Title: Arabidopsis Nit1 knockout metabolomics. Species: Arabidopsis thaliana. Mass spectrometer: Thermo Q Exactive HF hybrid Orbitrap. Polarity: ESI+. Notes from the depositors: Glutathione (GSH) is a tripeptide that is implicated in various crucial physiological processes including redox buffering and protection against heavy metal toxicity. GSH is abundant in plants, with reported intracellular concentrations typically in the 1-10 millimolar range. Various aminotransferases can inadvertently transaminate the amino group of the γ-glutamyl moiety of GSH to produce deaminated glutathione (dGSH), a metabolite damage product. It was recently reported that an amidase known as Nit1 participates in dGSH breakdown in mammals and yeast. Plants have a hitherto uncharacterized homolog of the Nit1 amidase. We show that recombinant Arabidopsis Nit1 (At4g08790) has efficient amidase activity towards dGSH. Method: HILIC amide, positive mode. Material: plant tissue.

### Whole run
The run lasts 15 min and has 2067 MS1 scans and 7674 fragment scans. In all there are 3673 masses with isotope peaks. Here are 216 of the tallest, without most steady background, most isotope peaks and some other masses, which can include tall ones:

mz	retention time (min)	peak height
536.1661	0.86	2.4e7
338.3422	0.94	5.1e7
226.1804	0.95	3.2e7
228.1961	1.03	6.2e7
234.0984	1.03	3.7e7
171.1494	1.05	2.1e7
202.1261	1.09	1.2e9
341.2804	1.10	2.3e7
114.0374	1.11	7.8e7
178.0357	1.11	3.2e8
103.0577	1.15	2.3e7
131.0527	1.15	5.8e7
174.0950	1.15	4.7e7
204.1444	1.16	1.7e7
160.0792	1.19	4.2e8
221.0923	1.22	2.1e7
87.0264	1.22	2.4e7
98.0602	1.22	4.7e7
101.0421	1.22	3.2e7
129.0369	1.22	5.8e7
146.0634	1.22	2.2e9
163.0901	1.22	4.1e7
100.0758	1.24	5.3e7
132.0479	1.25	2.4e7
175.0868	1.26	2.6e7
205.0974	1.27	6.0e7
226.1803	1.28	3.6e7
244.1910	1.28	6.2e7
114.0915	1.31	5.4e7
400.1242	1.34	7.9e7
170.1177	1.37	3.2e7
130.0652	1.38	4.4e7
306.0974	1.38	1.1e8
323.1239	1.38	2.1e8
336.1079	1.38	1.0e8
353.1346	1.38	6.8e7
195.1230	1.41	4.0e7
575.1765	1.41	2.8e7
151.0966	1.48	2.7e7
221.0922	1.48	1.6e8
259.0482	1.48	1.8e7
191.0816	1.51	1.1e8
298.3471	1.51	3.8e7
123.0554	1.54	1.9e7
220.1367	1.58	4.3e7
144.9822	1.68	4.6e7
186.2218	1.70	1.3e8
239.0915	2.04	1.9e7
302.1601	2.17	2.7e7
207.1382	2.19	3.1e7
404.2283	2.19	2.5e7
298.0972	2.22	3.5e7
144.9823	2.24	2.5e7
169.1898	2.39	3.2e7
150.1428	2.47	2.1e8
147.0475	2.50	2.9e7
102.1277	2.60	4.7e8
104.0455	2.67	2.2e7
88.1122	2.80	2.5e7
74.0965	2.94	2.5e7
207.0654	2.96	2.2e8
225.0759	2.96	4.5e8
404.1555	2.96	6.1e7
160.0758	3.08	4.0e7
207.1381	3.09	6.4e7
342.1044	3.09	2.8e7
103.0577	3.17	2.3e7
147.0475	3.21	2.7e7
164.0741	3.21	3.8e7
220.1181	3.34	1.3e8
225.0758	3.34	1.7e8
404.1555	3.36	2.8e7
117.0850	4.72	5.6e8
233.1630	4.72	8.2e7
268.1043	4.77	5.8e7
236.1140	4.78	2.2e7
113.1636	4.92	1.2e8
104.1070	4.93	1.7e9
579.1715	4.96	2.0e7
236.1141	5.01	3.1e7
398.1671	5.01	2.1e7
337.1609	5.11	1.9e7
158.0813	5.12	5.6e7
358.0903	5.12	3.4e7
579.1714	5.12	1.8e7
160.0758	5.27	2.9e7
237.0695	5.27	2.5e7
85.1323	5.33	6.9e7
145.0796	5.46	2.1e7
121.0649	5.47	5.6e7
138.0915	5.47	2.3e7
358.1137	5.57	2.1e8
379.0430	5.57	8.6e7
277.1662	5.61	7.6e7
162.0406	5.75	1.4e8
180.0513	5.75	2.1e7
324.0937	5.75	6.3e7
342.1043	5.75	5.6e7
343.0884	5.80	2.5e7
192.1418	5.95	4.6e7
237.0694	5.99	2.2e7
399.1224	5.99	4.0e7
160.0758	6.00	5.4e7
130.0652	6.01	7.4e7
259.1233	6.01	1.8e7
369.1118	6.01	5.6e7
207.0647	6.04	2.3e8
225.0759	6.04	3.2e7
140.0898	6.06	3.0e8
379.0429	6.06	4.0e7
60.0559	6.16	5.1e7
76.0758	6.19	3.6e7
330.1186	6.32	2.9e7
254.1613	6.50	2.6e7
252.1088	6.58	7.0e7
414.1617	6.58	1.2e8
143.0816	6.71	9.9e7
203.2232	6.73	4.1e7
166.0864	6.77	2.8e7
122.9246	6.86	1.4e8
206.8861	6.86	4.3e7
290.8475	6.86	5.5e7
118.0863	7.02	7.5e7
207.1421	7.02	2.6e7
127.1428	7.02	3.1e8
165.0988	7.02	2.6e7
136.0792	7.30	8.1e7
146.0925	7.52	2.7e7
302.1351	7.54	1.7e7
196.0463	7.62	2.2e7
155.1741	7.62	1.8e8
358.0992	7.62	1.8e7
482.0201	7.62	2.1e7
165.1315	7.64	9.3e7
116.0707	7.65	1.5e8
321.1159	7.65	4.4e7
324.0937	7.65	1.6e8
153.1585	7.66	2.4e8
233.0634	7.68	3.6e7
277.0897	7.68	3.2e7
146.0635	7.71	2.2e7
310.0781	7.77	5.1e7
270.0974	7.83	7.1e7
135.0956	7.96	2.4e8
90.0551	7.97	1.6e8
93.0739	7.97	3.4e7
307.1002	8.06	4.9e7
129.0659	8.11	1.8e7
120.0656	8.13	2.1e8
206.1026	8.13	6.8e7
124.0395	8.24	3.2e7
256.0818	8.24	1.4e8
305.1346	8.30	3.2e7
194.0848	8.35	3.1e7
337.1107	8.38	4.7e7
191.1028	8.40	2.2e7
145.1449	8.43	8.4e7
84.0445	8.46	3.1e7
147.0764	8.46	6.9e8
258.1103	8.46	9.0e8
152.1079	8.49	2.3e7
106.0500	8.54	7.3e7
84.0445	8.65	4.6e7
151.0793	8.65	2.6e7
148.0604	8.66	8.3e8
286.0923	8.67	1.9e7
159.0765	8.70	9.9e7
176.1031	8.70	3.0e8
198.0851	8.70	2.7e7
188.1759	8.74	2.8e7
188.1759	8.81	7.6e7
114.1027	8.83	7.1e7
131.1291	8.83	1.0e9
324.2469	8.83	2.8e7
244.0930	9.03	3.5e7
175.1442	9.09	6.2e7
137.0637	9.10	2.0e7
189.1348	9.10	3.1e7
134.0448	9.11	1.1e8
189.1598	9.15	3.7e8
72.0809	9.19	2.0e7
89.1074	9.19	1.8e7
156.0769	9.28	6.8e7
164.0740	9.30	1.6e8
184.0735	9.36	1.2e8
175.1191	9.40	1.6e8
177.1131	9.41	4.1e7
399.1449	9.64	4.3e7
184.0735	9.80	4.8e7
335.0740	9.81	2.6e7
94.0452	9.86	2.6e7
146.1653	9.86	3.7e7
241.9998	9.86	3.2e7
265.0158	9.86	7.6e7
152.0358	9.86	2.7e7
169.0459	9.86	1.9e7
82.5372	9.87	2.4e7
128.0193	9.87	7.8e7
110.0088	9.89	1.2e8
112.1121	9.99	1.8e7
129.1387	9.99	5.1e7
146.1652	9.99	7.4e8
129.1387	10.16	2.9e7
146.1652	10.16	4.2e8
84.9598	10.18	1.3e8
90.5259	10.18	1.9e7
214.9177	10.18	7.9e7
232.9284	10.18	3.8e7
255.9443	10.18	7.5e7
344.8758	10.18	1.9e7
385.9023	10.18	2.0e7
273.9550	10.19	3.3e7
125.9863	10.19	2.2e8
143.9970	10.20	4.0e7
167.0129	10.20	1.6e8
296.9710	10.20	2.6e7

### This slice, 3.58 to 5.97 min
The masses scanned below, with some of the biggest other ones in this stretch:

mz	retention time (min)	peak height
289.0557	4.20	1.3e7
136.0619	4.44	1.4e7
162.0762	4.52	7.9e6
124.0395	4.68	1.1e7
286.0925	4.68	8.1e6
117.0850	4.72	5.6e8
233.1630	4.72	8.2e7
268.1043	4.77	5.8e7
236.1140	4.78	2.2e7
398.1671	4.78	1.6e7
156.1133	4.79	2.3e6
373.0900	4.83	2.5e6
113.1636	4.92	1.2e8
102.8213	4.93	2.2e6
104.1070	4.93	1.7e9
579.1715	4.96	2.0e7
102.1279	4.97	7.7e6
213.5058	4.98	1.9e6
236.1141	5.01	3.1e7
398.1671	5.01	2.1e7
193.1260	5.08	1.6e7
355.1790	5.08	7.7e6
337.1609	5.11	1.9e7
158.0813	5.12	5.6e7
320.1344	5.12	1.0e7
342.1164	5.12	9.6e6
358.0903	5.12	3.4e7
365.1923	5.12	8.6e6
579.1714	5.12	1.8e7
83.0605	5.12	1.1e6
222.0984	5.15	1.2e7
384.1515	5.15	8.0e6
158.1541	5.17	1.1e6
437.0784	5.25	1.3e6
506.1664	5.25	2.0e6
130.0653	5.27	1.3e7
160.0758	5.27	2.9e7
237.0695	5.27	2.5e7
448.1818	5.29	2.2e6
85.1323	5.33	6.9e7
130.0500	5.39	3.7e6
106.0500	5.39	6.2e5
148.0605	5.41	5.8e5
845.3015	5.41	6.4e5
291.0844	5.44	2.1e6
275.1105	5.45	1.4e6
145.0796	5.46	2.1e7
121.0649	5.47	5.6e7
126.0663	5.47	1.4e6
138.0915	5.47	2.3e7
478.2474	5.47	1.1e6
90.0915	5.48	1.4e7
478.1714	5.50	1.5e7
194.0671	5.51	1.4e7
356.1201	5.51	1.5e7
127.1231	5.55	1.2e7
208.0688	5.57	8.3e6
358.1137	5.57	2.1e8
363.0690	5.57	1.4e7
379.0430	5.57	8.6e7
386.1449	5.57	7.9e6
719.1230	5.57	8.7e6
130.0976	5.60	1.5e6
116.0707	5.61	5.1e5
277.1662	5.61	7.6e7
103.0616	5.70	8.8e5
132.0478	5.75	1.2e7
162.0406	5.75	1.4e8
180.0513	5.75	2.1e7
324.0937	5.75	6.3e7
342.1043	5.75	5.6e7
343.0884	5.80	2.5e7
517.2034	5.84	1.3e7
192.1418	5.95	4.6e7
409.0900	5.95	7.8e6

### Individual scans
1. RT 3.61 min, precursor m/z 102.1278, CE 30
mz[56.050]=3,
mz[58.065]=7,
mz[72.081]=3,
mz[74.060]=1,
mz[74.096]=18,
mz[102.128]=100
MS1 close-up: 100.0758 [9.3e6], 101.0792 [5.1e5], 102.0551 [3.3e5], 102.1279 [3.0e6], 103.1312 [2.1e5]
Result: Likely formula C6H15N ([M+H]+, ion C6H16N+). (p = 0.92).
Peak assignments:
- 58.065 C3H8N+ (loss of C3H8)
- 72.081 C4H10N+ (loss of C2H6)
- 74.096 C4H12N+ (loss of C2H4)
- 102.128 C6H16N+ (precursor)
Structure candidates for C6H15N [M+H]+, most likely first:
- Triethylamine, CCN(CC)CC, p=45%
- other, p=55%

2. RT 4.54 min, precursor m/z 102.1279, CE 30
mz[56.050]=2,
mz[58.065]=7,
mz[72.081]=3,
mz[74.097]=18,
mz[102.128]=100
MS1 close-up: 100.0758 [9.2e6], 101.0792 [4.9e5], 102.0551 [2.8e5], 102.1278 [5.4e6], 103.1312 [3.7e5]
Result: Likely formula C6H15N ([M+H]+, ion C6H16N+). (p = 0.92).
Peak assignments:
- 58.065 C3H8N+ (loss of C3H8)
- 72.081 C4H10N+ (loss of C2H6)
- 74.097 C4H12N+ (loss of C2H4)
- 102.128 C6H16N+ (precursor)
Structure candidates for C6H15N [M+H]+, most likely first:
- Triethylamine, CCN(CC)CC, p=45%
- other, p=55%

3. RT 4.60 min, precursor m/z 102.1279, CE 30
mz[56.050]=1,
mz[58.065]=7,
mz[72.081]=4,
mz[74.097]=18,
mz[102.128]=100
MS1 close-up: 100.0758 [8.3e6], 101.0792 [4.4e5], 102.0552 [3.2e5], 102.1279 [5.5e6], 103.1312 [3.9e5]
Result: Likely formula C6H15N ([M+H]+, ion C6H16N+). (p = 0.92).
Peak assignments:
- 58.065 C3H8N+ (loss of C3H8)
- 72.081 C4H10N+ (loss of C2H6)
- 74.097 C4H12N+ (loss of C2H4)
- 102.128 C6H16N+ (precursor)
Structure candidates for C6H15N [M+H]+, most likely first:
- Triethylamine, CCN(CC)CC, p=45%
- other, p=55%

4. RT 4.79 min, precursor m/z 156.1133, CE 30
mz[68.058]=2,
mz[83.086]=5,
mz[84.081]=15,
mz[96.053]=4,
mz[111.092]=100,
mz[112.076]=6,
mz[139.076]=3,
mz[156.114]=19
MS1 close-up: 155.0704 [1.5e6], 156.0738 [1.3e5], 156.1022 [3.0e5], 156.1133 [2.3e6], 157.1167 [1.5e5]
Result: Likely formula C7H13N3O ([M+H]+, ion C7H14N3O+). (p = 0.72). Likely class: Carboxylic acids and derivatives.
Peak assignments:
- 83.086 C6H11+ (loss of CH3N3O)
- 84.081 C5H10N+ (loss of C2H4N2O)
- 111.092 C6H11N2+ (loss of CH3NO)
- 112.076 C6H10NO+ (loss of CH4N2)
- 156.114 C7H14N3O+ (precursor)

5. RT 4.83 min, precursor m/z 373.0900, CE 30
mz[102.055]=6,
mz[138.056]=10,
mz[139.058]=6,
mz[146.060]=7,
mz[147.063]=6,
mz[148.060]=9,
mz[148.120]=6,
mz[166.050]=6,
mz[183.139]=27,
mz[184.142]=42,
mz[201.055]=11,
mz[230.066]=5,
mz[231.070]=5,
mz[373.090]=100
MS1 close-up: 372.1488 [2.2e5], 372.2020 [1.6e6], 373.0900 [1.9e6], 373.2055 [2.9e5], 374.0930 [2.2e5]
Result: The ion is C14H22KO9+. Another ion of the same compound would help confirm this.

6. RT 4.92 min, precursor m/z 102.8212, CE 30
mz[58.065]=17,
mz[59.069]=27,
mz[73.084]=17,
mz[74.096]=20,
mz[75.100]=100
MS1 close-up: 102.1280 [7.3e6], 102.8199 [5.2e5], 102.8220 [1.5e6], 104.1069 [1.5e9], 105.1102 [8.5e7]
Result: Not annotated.

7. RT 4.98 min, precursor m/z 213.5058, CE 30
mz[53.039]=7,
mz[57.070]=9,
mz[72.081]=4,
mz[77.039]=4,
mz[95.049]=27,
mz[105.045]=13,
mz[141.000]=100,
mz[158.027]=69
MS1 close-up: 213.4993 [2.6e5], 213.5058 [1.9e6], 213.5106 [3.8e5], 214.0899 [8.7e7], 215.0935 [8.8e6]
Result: Not annotated.

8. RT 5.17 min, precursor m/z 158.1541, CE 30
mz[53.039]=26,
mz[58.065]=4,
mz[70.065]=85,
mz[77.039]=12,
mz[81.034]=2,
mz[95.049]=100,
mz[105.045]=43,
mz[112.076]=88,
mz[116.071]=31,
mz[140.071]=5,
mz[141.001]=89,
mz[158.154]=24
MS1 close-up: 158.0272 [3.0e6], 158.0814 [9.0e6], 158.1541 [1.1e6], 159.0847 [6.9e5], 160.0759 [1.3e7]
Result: Ion formula probably C9H20NO+. Some main peaks are unassigned, so the spectrum may be mixed. The spectrum may be mixed.

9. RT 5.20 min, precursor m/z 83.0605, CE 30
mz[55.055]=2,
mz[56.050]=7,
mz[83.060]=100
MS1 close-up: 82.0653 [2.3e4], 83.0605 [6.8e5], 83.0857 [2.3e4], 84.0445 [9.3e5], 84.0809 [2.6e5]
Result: The ion is C4H7N2+. May be an in-source fragment. (p = 0.98).
Peak assignments:
- 56.050 C3H6N+ (loss of HCN)
- 83.060 C4H7N2+ (precursor)

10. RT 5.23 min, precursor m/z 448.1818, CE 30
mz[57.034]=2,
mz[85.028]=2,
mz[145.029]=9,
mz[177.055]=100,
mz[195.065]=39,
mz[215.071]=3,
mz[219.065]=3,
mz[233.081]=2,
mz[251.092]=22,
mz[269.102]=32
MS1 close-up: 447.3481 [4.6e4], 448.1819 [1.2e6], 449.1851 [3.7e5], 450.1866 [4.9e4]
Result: [M+NH4]+ of C19H26O11; a weak lead is COc1cc(C=CC(=O)OCC(CO)OC2OC(CO)C(O)C(O)C2O)ccc1O or something close to it. (p = 0.51).
Peak assignments:
- 145.029 C9H5O2+
- 177.055 C10H9O3+
- 195.065 C10H11O4+
- 251.092 C13H15O5+ (loss of C6H15NO6)
- 269.102 C13H17O6+ (loss of C6H13NO5)

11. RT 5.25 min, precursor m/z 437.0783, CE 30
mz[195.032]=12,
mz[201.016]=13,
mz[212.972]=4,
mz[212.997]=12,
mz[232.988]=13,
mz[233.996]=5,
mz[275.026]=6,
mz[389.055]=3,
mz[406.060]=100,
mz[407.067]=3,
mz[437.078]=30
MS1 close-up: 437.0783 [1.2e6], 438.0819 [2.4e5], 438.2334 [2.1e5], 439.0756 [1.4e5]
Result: Tentative formulas, best first: C20H18N2NaO6S+ 0.16.

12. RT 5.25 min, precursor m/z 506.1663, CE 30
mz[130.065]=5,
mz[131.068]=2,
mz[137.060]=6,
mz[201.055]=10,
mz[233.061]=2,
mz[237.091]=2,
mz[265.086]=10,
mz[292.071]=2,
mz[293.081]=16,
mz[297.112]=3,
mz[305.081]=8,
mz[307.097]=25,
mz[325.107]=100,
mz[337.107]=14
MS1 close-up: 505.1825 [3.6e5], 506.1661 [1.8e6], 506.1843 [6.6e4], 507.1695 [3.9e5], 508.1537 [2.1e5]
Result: [M+NH4]+ of C24H24O11, probably COc1cc(C2Oc3c(OC)cc(C=CC(=O)OC(CC(=O)O)C(=O)O)cc3C2CO)ccc1O. (p = 0.74).
Peak assignments:
- 137.060 C8H9O2+
- 201.055 C12H9O3+
- 265.086 C17H13O3+
- 293.081 C18H13O4+
- 307.097 C19H15O4+ (loss of C5H13NO7)
- 325.107 C19H17O5+ (loss of C5H11NO6)
- 337.107 C20H17O5+ (loss of C4H11NO6)
Structure candidates for C24H24O11 [M+NH4]+, most likely first:
- COc1cc(C2Oc3c(OC)cc(C=CC(=O)OC(CC(=O)O)C(=O)O)cc3C2CO)ccc1O, p=74%
- other, p=26%

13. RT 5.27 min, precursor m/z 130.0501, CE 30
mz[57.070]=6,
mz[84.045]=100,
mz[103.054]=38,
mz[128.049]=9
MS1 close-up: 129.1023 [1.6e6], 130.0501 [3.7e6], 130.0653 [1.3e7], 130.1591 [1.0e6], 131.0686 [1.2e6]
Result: The ion is C5H8NO3+. (p = 1.00) The spectrum may be mixed.
Peak assignments:
- 84.045 C4H6NO+ (loss of CH2O2)

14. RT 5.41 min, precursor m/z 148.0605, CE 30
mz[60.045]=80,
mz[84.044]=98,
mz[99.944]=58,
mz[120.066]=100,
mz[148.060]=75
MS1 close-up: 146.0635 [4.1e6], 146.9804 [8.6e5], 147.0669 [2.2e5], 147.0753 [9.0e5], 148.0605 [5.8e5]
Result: Likely formula C5H9NO4 ([M+H]+, ion C5H10NO4+). (p = 0.80).
Peak assignments:
- 60.045 C2H6NO+ (loss of C3H4O3)
- 84.044 C4H6NO+ (loss of CH2O2 + H2O)
- 120.066 C4H10NO3+ (loss of CO)
- 148.060 C5H10NO4+ (precursor)
Structure candidates for C5H9NO4 [M+H]+, most likely first:
- 3,4,5-trihydroxypiperidin-2-one, O=C1NCC(O)C(O)C1O, p=27%
- N-acetylserine, CC(=O)NC(CO)C(=O)O, p=6%
- other, p=67%

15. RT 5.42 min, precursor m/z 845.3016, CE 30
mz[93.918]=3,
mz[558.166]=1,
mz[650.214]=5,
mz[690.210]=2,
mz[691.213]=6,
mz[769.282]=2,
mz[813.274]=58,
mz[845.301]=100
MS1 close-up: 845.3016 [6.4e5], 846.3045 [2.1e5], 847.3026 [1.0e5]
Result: Likely formula C41H50N4O13 ([M+K]+, ion C41H50KN4O13+). Another ion of the same compound would help confirm this. (p = 0.87).
Peak assignments:
- 690.210 C38H37KNO9+
- 691.213 C35H35N2O13+ (loss of C6H15KN2)
- 813.274 C40H46KN4O12+ (loss of CH4O)
- 845.301 C41H50KN4O13+ (precursor)

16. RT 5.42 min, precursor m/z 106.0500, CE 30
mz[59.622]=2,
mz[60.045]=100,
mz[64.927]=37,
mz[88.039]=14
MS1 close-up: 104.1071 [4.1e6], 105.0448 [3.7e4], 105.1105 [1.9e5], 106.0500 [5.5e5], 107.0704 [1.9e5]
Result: Likely formula C3H7NO3 ([M+H]+, ion C3H8NO3+). (p = 0.99). Likely class: Carboxylic acids and derivatives.
Peak assignments:
- 60.045 C2H6NO+ (loss of CH2O2)
- 88.039 C3H6NO2+ (loss of H2O)
Structure candidates for C3H7NO3 [M+H]+, most likely first:
- SERINE, NC(CO)C(=O)O, p=41%
- other, p=59%

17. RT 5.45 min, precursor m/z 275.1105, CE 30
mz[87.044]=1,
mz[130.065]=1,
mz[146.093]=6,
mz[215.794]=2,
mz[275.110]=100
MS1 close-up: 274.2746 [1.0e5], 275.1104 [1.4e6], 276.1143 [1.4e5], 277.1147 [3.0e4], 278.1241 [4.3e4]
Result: The ion is C10H20NaO7+. Another ion of the same compound would help confirm this.

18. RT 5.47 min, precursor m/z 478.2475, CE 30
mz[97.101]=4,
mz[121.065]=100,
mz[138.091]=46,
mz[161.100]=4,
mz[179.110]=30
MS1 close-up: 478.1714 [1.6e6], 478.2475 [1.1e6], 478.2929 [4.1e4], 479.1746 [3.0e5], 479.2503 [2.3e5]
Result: Tentative formulas, best first: C22H40NO8S+ 0.65. Assuming C22H40NO8S+: fragments: 179.110 C8H19O2S+, 121.065 C8H9O+, 97.101 C7H13+. The spectrum may be mixed.

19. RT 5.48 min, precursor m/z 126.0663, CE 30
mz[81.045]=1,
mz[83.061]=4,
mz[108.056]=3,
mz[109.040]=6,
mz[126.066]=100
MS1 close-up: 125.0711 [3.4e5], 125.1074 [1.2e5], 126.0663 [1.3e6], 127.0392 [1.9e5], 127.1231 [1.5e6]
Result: [M+H]+ of C5H7N3O; best candidate, uncertain: 5-methylcytosine, Cc1cnc(=O)[nH]c1N. (p = 0.52).
Peak assignments:
- 81.045 C4H5N2+ (loss of CH3NO)
- 83.061 C4H7N2+ (loss of HNCO)
- 108.056 C5H6N3+ (loss of H2O)
- 109.040 C5H5N2O+ (loss of NH3)
- 126.066 C5H8N3O+ (precursor)
Structure candidates for C5H7N3O [M+H]+, most likely first:
- 5-methylcytosine, Cc1cnc(=O)[nH]c1N, p=52%
- 1-Methylcytosine, Cn1ccc(N)nc1=O, p=4%
- other, p=44%

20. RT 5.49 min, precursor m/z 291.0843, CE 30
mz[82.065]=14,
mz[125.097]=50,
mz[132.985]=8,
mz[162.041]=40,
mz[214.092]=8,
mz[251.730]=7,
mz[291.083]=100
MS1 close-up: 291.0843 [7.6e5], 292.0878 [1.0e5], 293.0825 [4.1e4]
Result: The ion is C10H20KO7+. Another ion of the same compound would help confirm this.

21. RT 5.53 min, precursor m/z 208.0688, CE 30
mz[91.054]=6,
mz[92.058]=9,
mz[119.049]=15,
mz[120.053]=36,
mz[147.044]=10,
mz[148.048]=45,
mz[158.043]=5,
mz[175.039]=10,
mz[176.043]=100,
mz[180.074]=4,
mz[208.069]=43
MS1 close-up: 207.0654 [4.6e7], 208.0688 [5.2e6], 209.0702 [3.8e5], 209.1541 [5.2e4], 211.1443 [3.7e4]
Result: The ion is C11H11O4+. What was isolated is the M+1 isotope of that ion.

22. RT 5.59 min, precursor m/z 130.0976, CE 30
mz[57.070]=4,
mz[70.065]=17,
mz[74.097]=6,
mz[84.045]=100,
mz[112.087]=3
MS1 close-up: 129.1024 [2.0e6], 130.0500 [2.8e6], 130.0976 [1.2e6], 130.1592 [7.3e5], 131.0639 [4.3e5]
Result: Likely formula C5H11N3O ([M+H]+, ion C5H12N3O+). (p = 0.75) The spectrum may be mixed.
Peak assignments:
- 70.065 C4H8N+ (loss of CH4N2O)
- 74.097 C4H12N+ (loss of CN2O)
- 84.045 C4H6NO+ (loss of CH6N2)

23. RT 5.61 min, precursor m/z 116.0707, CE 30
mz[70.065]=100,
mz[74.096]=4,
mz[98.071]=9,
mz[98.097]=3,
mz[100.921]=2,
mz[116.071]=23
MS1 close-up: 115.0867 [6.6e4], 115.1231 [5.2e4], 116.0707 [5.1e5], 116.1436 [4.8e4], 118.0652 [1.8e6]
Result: [M+H]+ of C5H9NO2, probably Proline, O=C(O)C1CCCN1. (p = 0.71). Likely class: Carboxylic acids and derivatives.
Peak assignments:
- 70.065 C4H8N+ pyrrolinium (proline/pyrrolidine immonium)
- 116.071 C5H10NO2+ (precursor)
Structure candidates for C5H9NO2 [M+H]+, most likely first:
- Proline, O=C(O)C1CCCN1, p=71%
- other, p=29%

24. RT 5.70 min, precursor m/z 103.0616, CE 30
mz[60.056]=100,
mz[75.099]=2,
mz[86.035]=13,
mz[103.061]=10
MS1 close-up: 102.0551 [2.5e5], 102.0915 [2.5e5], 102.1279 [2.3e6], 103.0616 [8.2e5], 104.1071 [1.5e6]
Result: [M+H]+ of C2H6N4O; best candidate, uncertain: Guanylurea, NC(=O)N=C(N)N. (p = 0.63).
Structure candidates for C2H6N4O [M+H]+, most likely first:
- Guanylurea, NC(=O)N=C(N)N, p=63%
- other, p=37%

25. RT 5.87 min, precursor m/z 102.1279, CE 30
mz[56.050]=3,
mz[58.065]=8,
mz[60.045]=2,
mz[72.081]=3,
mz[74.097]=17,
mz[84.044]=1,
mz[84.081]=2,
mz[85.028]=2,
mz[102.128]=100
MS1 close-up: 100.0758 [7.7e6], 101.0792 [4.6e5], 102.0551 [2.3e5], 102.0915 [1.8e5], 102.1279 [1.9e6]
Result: [M+H]+ of C6H15N; best candidate, uncertain: Triethylamine, CCN(CC)CC. (p = 0.52).
Peak assignments:
- 58.065 C3H8N+ (loss of C3H8)
- 72.081 C4H10N+ (loss of C2H6)
- 74.097 C4H12N+ (loss of C2H4)
- 102.128 C6H16N+ (precursor)
Structure candidates for C6H15N [M+H]+, most likely first:
- Triethylamine, CCN(CC)CC, p=52%
- other, p=48%

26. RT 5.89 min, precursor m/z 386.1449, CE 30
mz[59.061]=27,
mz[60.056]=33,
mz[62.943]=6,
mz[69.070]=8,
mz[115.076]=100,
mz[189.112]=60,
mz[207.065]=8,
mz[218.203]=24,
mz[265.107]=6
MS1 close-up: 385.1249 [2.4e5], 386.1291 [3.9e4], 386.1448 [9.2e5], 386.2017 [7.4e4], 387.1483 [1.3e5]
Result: Ion formula probably C17H24NO9+. A better scan would help confirm this. (p = 0.72).
Peak assignments:
- 69.070 C5H9+
- 115.076 C6H11O2+
- 189.112 C9H17O4+ (loss of C8H7NO5)
- 207.065 C11H11O4+ (loss of C6H13NO5)
- 265.107 C14H17O5+ (loss of C3H7NO4)

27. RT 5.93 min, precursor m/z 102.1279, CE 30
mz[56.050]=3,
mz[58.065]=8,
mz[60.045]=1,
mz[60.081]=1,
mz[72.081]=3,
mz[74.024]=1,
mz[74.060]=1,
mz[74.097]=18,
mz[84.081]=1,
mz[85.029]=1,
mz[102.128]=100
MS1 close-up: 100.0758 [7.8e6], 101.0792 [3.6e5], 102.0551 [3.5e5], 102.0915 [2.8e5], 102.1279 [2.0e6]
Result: [M+H]+ of C6H15N; best candidate, uncertain: Triethylamine, CCN(CC)CC. (p = 0.52).
Peak assignments:
- 58.065 C3H8N+ (loss of C3H8)
- 72.081 C4H10N+ (loss of C2H6)
- 74.097 C4H12N+ (loss of C2H4)
- 102.128 C6H16N+ (precursor)
Structure candidates for C6H15N [M+H]+, most likely first:
- Triethylamine, CCN(CC)CC, p=52%
- other, p=48%

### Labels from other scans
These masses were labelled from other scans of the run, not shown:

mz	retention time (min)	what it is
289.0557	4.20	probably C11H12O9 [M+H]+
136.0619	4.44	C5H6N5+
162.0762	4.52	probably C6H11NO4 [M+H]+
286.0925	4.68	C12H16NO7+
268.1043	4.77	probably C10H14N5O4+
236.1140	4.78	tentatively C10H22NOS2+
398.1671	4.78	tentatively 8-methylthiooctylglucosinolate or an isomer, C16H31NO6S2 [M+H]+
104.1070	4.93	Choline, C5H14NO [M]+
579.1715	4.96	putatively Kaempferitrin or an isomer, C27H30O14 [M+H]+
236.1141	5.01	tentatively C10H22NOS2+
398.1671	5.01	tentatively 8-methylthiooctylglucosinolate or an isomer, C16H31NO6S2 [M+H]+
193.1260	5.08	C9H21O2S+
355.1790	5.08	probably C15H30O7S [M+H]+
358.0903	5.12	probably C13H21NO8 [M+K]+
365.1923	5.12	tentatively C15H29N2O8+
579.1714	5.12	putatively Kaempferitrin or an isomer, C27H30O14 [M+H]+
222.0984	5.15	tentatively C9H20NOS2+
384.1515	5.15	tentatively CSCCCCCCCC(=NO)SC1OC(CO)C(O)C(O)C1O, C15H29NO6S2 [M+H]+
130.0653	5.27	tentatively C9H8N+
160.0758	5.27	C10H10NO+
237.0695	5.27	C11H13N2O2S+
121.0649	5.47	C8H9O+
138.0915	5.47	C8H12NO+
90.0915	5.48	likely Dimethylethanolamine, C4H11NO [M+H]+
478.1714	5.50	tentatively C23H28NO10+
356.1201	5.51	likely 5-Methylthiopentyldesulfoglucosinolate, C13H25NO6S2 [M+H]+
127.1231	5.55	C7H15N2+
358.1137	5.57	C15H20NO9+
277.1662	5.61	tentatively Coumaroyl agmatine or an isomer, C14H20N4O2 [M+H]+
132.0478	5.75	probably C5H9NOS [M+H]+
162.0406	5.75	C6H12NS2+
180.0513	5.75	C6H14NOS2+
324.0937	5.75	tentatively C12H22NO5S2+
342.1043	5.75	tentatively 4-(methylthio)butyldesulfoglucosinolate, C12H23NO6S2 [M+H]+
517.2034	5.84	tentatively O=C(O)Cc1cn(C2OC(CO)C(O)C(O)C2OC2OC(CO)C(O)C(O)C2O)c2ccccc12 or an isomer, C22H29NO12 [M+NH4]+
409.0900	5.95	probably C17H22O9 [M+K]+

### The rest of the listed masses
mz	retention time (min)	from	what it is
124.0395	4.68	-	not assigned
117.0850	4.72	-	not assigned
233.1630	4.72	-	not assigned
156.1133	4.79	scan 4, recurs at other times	probably C7H13N3O [M+H]+ (perhaps background, or a peak's tail)
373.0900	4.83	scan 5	probably C14H22KO9+
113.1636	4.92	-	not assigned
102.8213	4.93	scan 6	not assigned
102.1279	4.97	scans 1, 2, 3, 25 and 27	tentatively Triethylamine, C6H15N [M+H]+, usually a lab contaminant
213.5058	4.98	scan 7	not assigned
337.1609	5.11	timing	probably [M+NH4]+ of the molecule that gives 358.0903 (C13H21NO8)
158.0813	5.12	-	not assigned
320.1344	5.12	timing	probably [M+H]+ of the molecule that gives 358.0903 (C13H21NO8)
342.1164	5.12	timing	probably [M+Na]+ of the molecule that gives 358.0903 (C13H21NO8)
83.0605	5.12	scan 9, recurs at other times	probably C4H7N2+ (perhaps background, or a peak's tail)
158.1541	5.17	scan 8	tentatively C9H20NO+ (the spectrum may be mixed)
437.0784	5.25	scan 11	not assigned
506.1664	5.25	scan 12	likely COc1cc(C2Oc3c(OC)cc(C=CC(=O)OC(CC(=O)O)C(=O)O)cc3C2CO)ccc1O, C24H24O11 [M+NH4]+
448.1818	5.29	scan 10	tentatively COc1cc(C=CC(=O)OCC(CO)OC2OC(CO)C(O)C(O)C2O)ccc1O or an isomer, C19H26O11 [M+NH4]+
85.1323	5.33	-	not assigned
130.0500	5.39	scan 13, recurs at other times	C5H8NO3+ (the spectrum may be mixed) (perhaps background, or a peak's tail)
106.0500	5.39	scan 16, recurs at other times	probably C3H7NO3 [M+H]+ (perhaps background, or a peak's tail)
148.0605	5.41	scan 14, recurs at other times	probably C5H9NO4 [M+H]+ (perhaps background, or a peak's tail)
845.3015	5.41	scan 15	probably C41H50N4O13 [M+K]+
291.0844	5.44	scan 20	probably C10H20KO7+
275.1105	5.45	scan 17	probably C10H20NaO7+
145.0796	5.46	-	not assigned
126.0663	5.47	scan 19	tentatively 5-methylcytosine, C5H7N3O [M+H]+
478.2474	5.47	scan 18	not assigned
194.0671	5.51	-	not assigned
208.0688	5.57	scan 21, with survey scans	probably an isotope peak of 207.0655
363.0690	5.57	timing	probably [M+Na]+ of the molecule that gives 358.1137 (C15H16O9)
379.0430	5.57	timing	probably [M+K]+ of the molecule that gives 358.1137 (C15H16O9)
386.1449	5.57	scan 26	tentatively C17H24NO9+
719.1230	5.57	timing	probably [2M+K]+ of the molecule that gives 358.1137 (C15H16O9)
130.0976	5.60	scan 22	probably C5H11N3O [M+H]+ (the spectrum may be mixed)
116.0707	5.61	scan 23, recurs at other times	likely Proline, C5H9NO2 [M+H]+ (perhaps background, or a peak's tail)
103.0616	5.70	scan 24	tentatively Guanylurea, C2H6N4O [M+H]+
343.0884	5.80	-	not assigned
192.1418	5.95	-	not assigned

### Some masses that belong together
- At 5.12 min, 4 masses probably come from one molecule, C13H21NO8: 358.0903 [M+K]+, 320.1344 [M+H]+, 342.1164 [M+Na]+ and 337.1609 [M+NH4]+.
- At 5.57 min, 4 masses probably come from one molecule, C15H16O9: 358.1137 [M+NH4]+, 363.0690 [M+Na]+, 379.0430 [M+K]+ and 719.1230 [2M+K]+.